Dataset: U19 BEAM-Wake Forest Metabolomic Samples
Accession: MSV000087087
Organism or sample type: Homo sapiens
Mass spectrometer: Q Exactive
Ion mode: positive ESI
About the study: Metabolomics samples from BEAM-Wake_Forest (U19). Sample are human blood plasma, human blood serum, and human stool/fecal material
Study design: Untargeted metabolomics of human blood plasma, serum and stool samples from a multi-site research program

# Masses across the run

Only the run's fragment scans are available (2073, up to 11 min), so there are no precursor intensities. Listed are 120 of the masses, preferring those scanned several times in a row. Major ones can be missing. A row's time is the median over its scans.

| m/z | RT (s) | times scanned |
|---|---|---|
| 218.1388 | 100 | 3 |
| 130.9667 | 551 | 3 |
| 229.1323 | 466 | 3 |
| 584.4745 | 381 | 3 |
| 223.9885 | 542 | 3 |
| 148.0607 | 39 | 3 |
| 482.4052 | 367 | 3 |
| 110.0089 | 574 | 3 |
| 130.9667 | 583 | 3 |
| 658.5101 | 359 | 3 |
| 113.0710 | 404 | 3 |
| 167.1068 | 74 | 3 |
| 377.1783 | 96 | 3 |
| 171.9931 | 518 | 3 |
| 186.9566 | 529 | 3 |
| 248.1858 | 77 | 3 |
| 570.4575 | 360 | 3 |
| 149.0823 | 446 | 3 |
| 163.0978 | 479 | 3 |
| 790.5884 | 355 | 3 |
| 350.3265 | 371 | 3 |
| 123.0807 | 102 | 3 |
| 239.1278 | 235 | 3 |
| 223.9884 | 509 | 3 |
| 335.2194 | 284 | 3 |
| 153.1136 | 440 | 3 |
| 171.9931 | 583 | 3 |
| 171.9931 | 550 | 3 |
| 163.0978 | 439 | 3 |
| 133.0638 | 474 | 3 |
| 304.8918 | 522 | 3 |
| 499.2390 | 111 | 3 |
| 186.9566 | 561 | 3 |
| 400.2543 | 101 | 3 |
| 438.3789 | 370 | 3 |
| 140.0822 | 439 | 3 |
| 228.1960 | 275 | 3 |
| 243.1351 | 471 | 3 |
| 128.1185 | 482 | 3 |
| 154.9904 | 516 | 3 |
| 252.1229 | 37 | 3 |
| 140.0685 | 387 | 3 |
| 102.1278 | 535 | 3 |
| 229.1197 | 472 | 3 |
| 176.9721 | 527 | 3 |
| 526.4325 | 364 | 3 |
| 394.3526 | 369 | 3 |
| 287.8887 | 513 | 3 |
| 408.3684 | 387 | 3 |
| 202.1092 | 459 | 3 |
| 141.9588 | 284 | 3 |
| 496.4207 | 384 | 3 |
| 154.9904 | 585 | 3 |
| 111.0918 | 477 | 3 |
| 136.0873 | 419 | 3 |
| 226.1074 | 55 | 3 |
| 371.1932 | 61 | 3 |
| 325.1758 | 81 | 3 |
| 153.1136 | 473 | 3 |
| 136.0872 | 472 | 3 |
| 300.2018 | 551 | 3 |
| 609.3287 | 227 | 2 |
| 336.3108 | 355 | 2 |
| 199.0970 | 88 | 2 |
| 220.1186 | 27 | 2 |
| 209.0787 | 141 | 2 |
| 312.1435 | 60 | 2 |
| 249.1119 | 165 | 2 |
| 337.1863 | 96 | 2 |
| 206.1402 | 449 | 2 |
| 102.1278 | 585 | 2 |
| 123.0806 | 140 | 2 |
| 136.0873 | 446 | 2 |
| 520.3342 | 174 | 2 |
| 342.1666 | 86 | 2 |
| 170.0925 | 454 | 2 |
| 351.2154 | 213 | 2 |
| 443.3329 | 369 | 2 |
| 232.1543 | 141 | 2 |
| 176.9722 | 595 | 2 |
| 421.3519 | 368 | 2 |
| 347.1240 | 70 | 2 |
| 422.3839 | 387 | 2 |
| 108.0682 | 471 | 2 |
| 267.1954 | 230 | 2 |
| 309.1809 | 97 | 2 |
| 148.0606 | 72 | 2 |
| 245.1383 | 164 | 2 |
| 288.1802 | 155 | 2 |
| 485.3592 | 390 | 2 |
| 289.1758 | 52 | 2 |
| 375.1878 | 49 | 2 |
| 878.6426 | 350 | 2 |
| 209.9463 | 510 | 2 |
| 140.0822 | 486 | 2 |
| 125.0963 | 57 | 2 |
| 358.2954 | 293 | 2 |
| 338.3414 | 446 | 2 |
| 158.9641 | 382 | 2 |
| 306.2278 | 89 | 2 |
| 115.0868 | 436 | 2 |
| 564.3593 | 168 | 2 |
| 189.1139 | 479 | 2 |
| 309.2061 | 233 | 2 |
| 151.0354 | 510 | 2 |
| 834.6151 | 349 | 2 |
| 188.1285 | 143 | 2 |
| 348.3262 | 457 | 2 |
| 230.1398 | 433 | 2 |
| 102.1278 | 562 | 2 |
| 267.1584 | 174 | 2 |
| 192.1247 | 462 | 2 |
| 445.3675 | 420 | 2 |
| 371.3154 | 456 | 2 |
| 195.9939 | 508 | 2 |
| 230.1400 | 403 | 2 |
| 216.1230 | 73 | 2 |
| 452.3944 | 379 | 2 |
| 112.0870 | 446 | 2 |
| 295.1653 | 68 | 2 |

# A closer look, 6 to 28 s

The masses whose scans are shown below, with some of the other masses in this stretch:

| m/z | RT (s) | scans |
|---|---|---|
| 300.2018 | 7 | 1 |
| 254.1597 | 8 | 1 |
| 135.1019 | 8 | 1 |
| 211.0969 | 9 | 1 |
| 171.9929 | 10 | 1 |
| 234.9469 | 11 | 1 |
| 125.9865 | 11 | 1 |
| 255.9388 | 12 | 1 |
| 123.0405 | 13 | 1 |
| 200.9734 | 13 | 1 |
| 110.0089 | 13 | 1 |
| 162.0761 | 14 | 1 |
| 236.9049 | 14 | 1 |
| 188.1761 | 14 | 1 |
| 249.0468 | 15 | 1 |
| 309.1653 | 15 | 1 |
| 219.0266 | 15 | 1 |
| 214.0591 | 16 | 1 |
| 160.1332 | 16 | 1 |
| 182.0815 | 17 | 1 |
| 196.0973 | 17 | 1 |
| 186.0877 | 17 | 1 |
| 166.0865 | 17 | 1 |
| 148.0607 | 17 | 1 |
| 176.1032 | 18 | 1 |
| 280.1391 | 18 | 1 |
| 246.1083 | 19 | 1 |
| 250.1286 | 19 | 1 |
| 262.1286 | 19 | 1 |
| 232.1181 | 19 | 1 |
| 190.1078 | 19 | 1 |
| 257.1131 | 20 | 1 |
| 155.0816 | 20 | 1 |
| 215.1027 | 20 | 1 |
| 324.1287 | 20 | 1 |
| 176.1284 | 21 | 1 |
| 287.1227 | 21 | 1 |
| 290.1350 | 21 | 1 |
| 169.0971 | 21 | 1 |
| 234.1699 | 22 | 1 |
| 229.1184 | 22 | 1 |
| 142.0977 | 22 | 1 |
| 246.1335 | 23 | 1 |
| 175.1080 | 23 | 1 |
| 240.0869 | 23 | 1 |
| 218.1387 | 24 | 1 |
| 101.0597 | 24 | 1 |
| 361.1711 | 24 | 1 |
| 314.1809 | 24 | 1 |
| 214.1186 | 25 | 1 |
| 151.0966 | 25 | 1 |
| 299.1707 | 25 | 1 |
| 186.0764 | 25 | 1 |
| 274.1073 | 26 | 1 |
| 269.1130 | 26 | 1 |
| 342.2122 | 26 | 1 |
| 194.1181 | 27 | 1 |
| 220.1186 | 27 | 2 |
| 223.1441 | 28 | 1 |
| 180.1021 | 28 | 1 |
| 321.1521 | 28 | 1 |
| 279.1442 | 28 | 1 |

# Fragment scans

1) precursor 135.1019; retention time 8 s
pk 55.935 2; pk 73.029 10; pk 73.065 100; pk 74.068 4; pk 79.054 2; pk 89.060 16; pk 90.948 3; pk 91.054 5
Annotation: [M+H]+ of C6H14O3; a weak lead is 2-(2-Ethoxyethoxy)ethanol, CCOCCOCCO or something close to it. Estimated probability 0.53. Likely class: Organooxygen compounds.
Peak assignments:
  89.060 C4H9O2+ (loss of C2H6O)
  73.065 C4H9O+ (loss of C2H6O2)
  73.029 C3H5O2+
Possible structures for C6H14O3 [M+H]+ (probability):
  2-(2-Ethoxyethoxy)ethanol, CCOCCOCCO (0.47)
  not listed (0.53)

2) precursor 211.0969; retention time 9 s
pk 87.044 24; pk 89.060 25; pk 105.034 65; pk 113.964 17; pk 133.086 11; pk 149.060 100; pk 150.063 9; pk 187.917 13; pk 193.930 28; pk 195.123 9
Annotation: [M+H]+ of C11H14O4; a weak lead is 2-(2-Hydroxyethoxy)ethyl benzoate, O=C(OCCOCCO)c1ccccc1 or something close to it. Estimated probability 0.52.
Peak assignments:
  149.060 C9H9O2+ (loss of C2H6O2)
  105.034 C7H5O+
  89.060 C4H9O2+
  87.044 C4H7O2+
Possible structures for C11H14O4 [M+H]+ (probability):
  2-(2-Hydroxyethoxy)ethyl benzoate, O=C(OCCOCCO)c1ccccc1 (0.43)
  not listed (0.57)

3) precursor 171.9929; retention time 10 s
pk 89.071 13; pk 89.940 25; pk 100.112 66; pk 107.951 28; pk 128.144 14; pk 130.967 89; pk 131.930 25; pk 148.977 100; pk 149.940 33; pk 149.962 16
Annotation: Likely inorganic or metal-containing ion. Estimated probability 0.80.

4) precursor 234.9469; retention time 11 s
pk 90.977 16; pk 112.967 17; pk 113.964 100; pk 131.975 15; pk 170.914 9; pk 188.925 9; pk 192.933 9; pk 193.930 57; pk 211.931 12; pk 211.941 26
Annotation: Likely inorganic or metal-containing ion. Estimated probability 0.80.

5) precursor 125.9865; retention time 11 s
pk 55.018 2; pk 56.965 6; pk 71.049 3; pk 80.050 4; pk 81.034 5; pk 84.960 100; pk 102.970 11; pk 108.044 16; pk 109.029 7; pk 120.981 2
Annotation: Reads as calcium adduct ion (CaC3H4NO2+). Estimated probability 0.65.

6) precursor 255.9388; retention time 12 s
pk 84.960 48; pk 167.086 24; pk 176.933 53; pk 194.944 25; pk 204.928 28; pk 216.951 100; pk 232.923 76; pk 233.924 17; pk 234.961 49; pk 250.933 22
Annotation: Likely inorganic or metal-containing ion. Estimated probability 0.80.

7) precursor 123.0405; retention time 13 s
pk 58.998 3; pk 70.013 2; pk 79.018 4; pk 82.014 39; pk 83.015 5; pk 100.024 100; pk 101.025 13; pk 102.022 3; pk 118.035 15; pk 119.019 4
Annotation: Reads as magnesium adduct ion (MgC4H7N2O+). Estimated probability 0.89.

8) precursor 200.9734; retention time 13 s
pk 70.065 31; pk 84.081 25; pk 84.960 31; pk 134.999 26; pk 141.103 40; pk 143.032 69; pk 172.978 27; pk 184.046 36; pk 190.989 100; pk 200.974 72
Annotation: Neutral losses: CO to 172.978.

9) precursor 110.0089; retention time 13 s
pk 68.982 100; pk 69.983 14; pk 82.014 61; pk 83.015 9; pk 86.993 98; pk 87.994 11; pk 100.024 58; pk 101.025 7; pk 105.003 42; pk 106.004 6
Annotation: Reads as magnesium adduct ion (MgC3H4NO2+). Estimated probability 0.97.

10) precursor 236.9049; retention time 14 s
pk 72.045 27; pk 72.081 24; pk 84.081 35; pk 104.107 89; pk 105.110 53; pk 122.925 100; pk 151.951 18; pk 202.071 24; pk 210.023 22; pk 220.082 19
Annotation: No annotation.

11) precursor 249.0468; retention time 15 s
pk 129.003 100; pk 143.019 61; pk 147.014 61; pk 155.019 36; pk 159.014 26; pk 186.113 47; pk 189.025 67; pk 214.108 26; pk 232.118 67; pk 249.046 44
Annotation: Unknown.

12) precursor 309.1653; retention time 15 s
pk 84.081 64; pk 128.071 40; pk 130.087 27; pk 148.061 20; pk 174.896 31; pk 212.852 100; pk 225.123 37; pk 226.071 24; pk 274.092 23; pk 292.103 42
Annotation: C12H25N2O7+; most likely C12H24N2O7 as [M+H]+. No structure assigned. Estimated probability 0.94.
Peak assignments:
  225.123 C11H17N2O3+
  148.061 C5H10NO4+
  130.087 C6H12NO2+
  128.071 C6H10NO2+
  84.081 C5H10N+
Possible structures for C12H24N2O7 [M+H]+ (probability):
  fructosyl-lysine, NC(CCCCNCC(=O)C(O)C(O)C(O)CO)C(=O)O (0.35)
  NC(CCCCNCC1(O)OCC(O)C(O)C1O)C(=O)O (0.08)
  NCCCCC(NCC(=O)C(O)C(O)C(O)CO)C(=O)O (0.05)
  e-Fructoselysine, NC(CCCCNCC1(O)OC(CO)C(O)C1O)C(=O)O (0.05)
  NCCCCC(NCC1(O)OC(CO)C(O)C1O)C(=O)O (0.04)
  not listed (0.43)

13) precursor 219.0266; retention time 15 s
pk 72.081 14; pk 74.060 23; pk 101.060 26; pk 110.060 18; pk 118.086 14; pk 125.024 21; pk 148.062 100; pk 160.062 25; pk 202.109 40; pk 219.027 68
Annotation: Small ions: 125.024 C6H5O3+, 74.060 C3H8NO+.

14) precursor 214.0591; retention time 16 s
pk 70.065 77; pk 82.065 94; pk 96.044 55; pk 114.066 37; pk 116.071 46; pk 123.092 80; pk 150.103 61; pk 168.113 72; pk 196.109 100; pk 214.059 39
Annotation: Tentative composition C6H13KN3O3+. A better scan would help confirm this. Estimated probability 0.76.
Peak assignments:
  214.059 C6H13KN3O3+ precursor
  116.071 C5H10NO2+ (loss of CH3KN2O)
  114.066 C4H8N3O+ (loss of C2H5KO2)
  96.044 C5H6NO+
  82.065 C5H8N+
  70.065 C4H8N+
Possible structures for C6H13N3O3 [M+K]+ (probability):
  Citrulline, NC(=O)NCCCC(N)C(=O)O (0.17)
  not listed (0.83)

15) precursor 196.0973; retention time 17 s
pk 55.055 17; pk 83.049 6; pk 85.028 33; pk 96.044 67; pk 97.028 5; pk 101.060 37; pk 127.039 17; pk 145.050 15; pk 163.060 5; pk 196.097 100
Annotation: Candidate ion formulas, none certain: C10H14NO3+ 0.86. The first would be C10H13NO3 as [M+H]+. If C10H14NO3+: peaks explained: 127.039 C6H7O3+, 101.060 C5H9O2+, 97.028 C5H5O2+, 96.044 C5H6NO+, 85.028 C4H5O2+, 83.049 C5H7O+, 55.055 C4H7+.

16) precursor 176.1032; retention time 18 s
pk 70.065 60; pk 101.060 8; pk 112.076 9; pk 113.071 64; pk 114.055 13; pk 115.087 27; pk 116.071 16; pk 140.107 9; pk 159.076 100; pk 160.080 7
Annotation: Formula C6H13N3O3, ion [M+H]+. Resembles Citrulline (NC(=O)NCCCC(N)C(=O)O) but not peak for peak; possibly an isomer. (Organic acids and derivatives / Carboxylic acids and derivatives).
Peak assignments:
  159.076 C6H11N2O3+ (loss of NH3)
  116.071 C5H10NO2+ (loss of CH4N2O)
  115.087 C5H11N2O+ (loss of CH3NO2)
  114.055 C5H8NO2+ (loss of CH6N2O)
  113.071 C5H9N2O+ (loss of CH5NO2)
  70.065 C4H8N+

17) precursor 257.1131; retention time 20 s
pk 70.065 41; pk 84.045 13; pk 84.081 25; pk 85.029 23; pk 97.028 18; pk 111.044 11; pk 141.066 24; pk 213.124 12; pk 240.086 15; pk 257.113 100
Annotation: C11H17N2O5+; most likely C11H16N2O5 as [M+H]+. No structure assigned. Estimated probability 0.76.
Peak assignments:
  257.113 C11H17N2O5+ precursor
  240.086 C11H14NO5+ (loss of NH3)
  213.124 C10H17N2O3+ (loss of CO2)
  141.066 C6H9N2O2+
  111.044 C6H7O2+
  97.028 C5H5O2+
  85.029 C4H5O2+
  84.081 C5H10N+
  84.045 C4H6NO+
  70.065 C4H8N+
Possible structures for C11H16N2O5 [M+H]+ (probability):
  O=C(O)C1CCCN1C(=O)C1CCCN1C(=O)O (0.41)
  not listed (0.59)

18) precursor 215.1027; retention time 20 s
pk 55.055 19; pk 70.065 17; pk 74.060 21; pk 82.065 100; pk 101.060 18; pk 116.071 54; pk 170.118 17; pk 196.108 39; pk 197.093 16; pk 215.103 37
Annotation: C9H15N2O4+; most likely C9H14N2O4 as [M+H]+. No structure assigned. Estimated probability 0.85. Likely class: Carboxylic acids and derivatives. A better scan would help confirm this.
Peak assignments:
  215.103 C9H15N2O4+ precursor
  197.093 C9H13N2O3+ (loss of H2O)
  116.071 C5H10NO2+ (loss of C4H5NO2)
  101.060 C5H9O2+
  82.065 C5H8N+
  74.060 C3H8NO+
  70.065 C4H8N+
  55.055 C4H7+

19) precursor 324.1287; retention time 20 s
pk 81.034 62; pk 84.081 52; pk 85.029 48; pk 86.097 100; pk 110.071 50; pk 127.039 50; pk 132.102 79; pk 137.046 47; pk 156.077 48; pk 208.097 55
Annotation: The ion is C12H22NO9+. A better scan would help confirm this. Estimated probability 0.90.
Peak assignments:
  208.097 C11H14NO3+
  127.039 C6H7O3+
  85.029 C4H5O2+
  81.034 C5H5O+

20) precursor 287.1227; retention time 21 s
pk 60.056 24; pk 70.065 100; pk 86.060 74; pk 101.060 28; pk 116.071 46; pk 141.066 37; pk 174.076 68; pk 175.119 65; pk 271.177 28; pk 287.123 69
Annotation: Tentative composition C12H19N2O6+. A better scan would help confirm this. Estimated probability 0.74.
Peak assignments:
  287.123 C12H19N2O6+ precursor
  174.076 C7H12NO4+
  141.066 C6H9N2O2+
  116.071 C5H10NO2+
  101.060 C5H9O2+
  86.060 C4H8NO+
  70.065 C4H8N+

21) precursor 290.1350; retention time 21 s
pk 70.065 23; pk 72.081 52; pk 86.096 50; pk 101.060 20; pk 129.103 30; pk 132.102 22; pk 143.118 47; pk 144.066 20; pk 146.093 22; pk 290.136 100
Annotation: C11H20N3O6+; most likely C11H19N3O6 as [M+H]+. No structure assigned. Estimated probability 0.72.
Peak assignments:
  290.136 C11H20N3O6+ precursor
  146.093 C5H12N3O2+
  144.066 C6H10NO3+
  143.118 C7H15N2O+
  132.102 C6H14NO2+
  129.103 C6H13N2O+
  101.060 C5H9O2+
  86.096 C5H12N+
  72.081 C4H10N+
  70.065 C4H8N+

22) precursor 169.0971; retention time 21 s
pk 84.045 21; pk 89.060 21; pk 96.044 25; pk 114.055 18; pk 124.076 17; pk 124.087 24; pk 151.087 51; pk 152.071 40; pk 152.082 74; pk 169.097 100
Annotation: The ion is C8H13N2O2+. Estimated probability 0.99.
Peak assignments:
  169.097 C8H13N2O2+ precursor
  152.071 C8H10NO2+ (loss of NH3)
  151.087 C8H11N2O+ (loss of H2O)
  124.076 C7H10NO+ (loss of CH3NO)
  114.055 C5H8NO2+ (loss of C3H5N)
  96.044 C5H6NO+ (loss of C3H7NO)
  84.045 C4H6NO+ (loss of C4H7NO)

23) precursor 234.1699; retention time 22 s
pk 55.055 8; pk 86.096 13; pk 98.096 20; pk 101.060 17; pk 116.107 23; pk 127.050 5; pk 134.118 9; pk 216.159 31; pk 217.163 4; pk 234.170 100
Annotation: C11H24NO4+; most likely C11H23NO4 as [M+H]+. No structure assigned. Estimated probability 0.95.
Peak assignments:
  234.170 C11H24NO4+ precursor
  216.159 C11H22NO3+ (loss of H2O)
  134.118 C6H16NO2+
  116.107 C6H14NO+
  101.060 C5H9O2+
  98.096 C6H12N+
  86.096 C5H12N+
  55.055 C4H7+
Possible structures for C11H23NO4 [M+H]+ (probability):
  CC(O)CN(CCCCC(=O)O)CC(C)O (in silico) (0.11)
  not listed (0.89)

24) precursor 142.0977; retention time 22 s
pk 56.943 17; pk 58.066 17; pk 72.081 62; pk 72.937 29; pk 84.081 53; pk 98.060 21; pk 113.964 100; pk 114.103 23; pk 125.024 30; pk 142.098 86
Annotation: Tentative composition C6H12N3O+. A better scan would help confirm this.

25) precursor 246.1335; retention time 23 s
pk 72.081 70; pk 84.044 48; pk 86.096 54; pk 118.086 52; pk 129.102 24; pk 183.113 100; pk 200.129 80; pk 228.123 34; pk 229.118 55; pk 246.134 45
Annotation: The ion is C11H20NO5+. Estimated probability 0.95. Likely class: Carboxylic acids and derivatives.
Peak assignments:
  246.134 C11H20NO5+ precursor
  228.123 C11H18NO4+ (loss of H2O)
  200.129 C10H18NO3+ (loss of CH2O2)
  118.086 C5H12NO2+
  86.096 C5H12N+
  84.044 C4H6NO+
  72.081 C4H10N+

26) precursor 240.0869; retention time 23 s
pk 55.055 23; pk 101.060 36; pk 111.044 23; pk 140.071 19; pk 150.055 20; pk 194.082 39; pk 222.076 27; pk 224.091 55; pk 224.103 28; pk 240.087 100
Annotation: Elutes with scan 17, and the two masses fit one molecule, C11H16N2O5, as [M+H]+ there and [M+H-NH3]+ here. That would make the ion C11H14NO5+.
Peak assignments:
  240.087 C11H14NO5+ precursor
  222.076 C11H12NO4+ (loss of H2O)
  194.082 C10H12NO3+ (loss of CH2O2)
  150.055 C8H8NO2+ (loss of C3H6O3)
  140.071 C7H10NO2+
  111.044 C6H7O2+
  101.060 C5H9O2+
  55.055 C4H7+

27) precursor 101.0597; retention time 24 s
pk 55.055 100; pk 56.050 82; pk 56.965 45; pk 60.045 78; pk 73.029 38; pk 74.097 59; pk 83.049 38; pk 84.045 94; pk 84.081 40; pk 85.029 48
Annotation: Neutral losses: H2O to 83.049, C2H4 to 73.029, CH2O2 to 55.055. Small ions: 85.029 C4H5O2+, 83.049 C5H7O+, 73.029 C3H5O2+, 60.045 C2H6NO+, 56.050 C3H6N+, 55.055 C4H7+.

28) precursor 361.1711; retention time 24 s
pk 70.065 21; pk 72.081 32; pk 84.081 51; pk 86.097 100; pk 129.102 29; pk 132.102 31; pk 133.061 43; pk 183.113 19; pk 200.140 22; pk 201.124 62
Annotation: C14H25N4O7+; most likely C14H24N4O7 as [M+H]+. No structure assigned. A better scan would help confirm this. Estimated probability 0.89.
Peak assignments:
  201.124 C9H17N2O3+
  200.140 C9H18N3O2+
  183.113 C9H15N2O2+
  133.061 C4H9N2O3+
  132.102 C6H14NO2+
  129.102 C6H13N2O+
  86.097 C5H12N+
  84.081 C5H10N+
  72.081 C4H10N+
  70.065 C4H8N+

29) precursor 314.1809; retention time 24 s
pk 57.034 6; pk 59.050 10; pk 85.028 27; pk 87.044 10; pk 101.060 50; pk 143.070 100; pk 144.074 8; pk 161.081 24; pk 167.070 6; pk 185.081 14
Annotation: C12H28NO8+; most likely C12H24O8 as [M+NH4]+. No structure assigned. Estimated probability 0.81.
Peak assignments:
  185.081 C9H13O4+
  167.070 C9H11O3+
  161.081 C7H13O4+
  143.070 C7H11O3+
  101.060 C5H9O2+
  87.044 C4H7O2+
  85.028 C4H5O2+
  59.050 C3H7O+
  57.034 C3H5O+

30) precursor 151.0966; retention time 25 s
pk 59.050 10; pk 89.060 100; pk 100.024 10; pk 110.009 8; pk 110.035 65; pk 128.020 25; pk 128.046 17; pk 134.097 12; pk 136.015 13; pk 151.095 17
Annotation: The ion is C6H15O4+. A better scan would help confirm this.

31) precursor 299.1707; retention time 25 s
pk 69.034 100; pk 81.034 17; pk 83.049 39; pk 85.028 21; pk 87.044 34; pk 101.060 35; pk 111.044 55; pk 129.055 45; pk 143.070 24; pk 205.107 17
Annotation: Tentative composition C12H27O8+. Estimated probability 0.78.
Peak assignments:
  205.107 C9H17O5+
  143.070 C7H11O3+
  129.055 C6H9O3+
  111.044 C6H7O2+
  101.060 C5H9O2+
  87.044 C4H7O2+
  85.028 C4H5O2+
  83.049 C5H7O+
  81.034 C5H5O+
  69.034 C4H5O+

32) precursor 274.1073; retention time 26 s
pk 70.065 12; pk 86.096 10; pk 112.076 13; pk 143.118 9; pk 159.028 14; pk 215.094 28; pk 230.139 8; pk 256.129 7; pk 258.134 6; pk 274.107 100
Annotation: Tentative composition C15H16NO4+. Estimated probability 0.59.
Peak assignments:
  274.107 C15H16NO4+ precursor
  215.094 C13H13NO2+•
  112.076 C6H10NO+
  70.065 C4H8N+

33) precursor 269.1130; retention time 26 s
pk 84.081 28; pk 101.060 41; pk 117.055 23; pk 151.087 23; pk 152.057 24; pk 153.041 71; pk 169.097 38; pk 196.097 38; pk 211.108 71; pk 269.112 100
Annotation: C12H17N2O5+; most likely C12H16N2O5 as [M+H]+. No structure assigned. Estimated probability 0.87.
Peak assignments:
  269.112 C12H17N2O5+ precursor
  211.108 C10H15N2O3+ (loss of C2H2O2)
  196.097 C10H14NO3+ (loss of C2H3NO2)
  169.097 C8H13N2O2+
  151.087 C8H11N2O+
  117.055 C5H9O3+
  101.060 C5H9O2+
  84.081 C5H10N+

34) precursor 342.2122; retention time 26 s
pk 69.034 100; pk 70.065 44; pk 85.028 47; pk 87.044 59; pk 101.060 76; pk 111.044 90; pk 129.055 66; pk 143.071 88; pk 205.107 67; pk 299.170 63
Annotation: Tentative composition C14H32NO8+. The call may need more than this one scan. Estimated probability 0.67.
Peak assignments:
  299.170 C12H27O8+ (loss of C2H5N)
  143.071 C7H11O3+
  129.055 C6H9O3+
  111.044 C6H7O2+
  101.060 C5H9O2+
  87.044 C4H7O2+
  85.028 C4H5O2+
  69.034 C4H5O+

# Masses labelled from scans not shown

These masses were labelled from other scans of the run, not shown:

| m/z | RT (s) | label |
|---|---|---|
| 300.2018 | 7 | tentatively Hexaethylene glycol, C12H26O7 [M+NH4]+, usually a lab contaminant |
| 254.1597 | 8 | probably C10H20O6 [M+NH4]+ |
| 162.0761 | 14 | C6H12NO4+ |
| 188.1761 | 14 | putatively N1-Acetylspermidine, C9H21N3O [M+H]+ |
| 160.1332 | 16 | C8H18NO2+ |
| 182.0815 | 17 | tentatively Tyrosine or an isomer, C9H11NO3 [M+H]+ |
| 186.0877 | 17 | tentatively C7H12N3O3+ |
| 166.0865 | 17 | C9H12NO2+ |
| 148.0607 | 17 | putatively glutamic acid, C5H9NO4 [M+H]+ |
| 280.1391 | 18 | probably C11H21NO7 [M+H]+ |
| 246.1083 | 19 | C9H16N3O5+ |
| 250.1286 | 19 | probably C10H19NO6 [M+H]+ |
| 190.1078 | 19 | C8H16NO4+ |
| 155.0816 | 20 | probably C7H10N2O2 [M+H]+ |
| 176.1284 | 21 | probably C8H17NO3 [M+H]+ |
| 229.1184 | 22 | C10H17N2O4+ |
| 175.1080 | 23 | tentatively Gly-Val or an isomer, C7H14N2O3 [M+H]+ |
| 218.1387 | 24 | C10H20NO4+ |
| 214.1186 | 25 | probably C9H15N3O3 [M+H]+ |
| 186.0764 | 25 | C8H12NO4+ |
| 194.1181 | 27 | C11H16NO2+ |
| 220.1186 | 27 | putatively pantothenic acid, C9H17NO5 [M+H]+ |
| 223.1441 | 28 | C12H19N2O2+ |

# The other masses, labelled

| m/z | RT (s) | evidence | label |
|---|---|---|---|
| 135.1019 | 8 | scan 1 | tentatively 2-(2-Ethoxyethoxy)ethanol or an isomer, C6H14O3 [M+H]+, usually a lab contaminant |
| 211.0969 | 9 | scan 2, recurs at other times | tentatively 2-(2-Hydroxyethoxy)ethyl benzoate or an isomer, C11H14O4 [M+H]+, usually a lab contaminant (perhaps background, or a peak's tail) |
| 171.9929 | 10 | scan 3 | probably an inorganic or metal-containing ion |
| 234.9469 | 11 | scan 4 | probably an inorganic or metal-containing ion |
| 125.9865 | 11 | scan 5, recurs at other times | probably a calcium adduct ion (perhaps background, or a peak's tail) |
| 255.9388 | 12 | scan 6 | probably an inorganic or metal-containing ion |
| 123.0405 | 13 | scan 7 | probably a magnesium adduct ion |
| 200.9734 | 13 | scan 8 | unlabelled |
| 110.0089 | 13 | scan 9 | probably a magnesium adduct ion |
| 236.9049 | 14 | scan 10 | unlabelled |
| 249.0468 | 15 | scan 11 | unlabelled |
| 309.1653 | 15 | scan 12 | probably C12H24N2O7 [M+H]+ |
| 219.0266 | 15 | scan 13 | unlabelled |
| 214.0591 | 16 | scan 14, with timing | probably [M+K]+ of the molecule that gives 176.1032 (tentatively Citrulline or an isomer) |
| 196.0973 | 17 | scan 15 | unlabelled |
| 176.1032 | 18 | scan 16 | tentatively Citrulline or an isomer, C6H13N3O3 [M+H]+ |
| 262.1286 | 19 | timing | probably [M+H-H2O]+ of the molecule that gives 280.1391 (C11H21NO7) |
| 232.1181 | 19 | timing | probably [M+H-H2O]+ of the molecule that gives 250.1286 (C10H19NO6) |
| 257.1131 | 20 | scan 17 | probably C11H16N2O5 [M+H]+ |
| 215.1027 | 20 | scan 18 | probably C9H14N2O4 [M+H]+ |
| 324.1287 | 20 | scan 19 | probably C12H22NO9+ |
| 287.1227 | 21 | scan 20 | tentatively C12H19N2O6+ |
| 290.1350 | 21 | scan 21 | probably C11H19N3O6 [M+H]+ |
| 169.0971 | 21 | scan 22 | C8H13N2O2+ |
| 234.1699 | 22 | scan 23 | probably C11H23NO4 [M+H]+ |
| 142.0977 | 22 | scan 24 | tentatively C6H12N3O+ |
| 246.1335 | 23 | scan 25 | C11H20NO5+ |
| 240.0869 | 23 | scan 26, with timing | probably [M+H-NH3]+ of the molecule that gives 257.1131 (C11H16N2O5) |
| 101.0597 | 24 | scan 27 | unlabelled |
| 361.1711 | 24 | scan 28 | probably C14H24N4O7 [M+H]+ |
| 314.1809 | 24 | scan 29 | probably C12H24O8 [M+NH4]+ |
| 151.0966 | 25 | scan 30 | probably C6H15O4+ |
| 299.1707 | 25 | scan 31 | tentatively C12H27O8+ |
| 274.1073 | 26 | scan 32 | tentatively C15H16NO4+ |
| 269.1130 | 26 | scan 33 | probably C12H16N2O5 [M+H]+ |
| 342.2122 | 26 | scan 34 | tentatively C14H32NO8+ |
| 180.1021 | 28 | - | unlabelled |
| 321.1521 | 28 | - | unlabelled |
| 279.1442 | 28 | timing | probably [M+H-H2O]+ of the molecule that gives 314.1809 (C12H24O8) |

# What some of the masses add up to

- At 18 s, 2 masses probably come from one molecule, tentatively Citrulline or an isomer (C6H13N3O3): 176.1032 [M+H]+ and 214.0591 [M+K]+.
- At 18 s, 2 masses probably come from one molecule, C11H21NO7: 280.1391 [M+H]+ and 262.1286 [M+H-H2O]+.
- At 19 s, 2 masses probably come from one molecule, C10H19NO6: 250.1286 [M+H]+ and 232.1181 [M+H-H2O]+.
- At 20 s, 2 masses probably come from one molecule, C11H16N2O5: 257.1131 [M+H]+ and 240.0869 [M+H-NH3]+.
- At 24 s, 2 masses probably come from one molecule, C12H24O8: 314.1809 [M+NH4]+ and 279.1442 [M+H-H2O]+.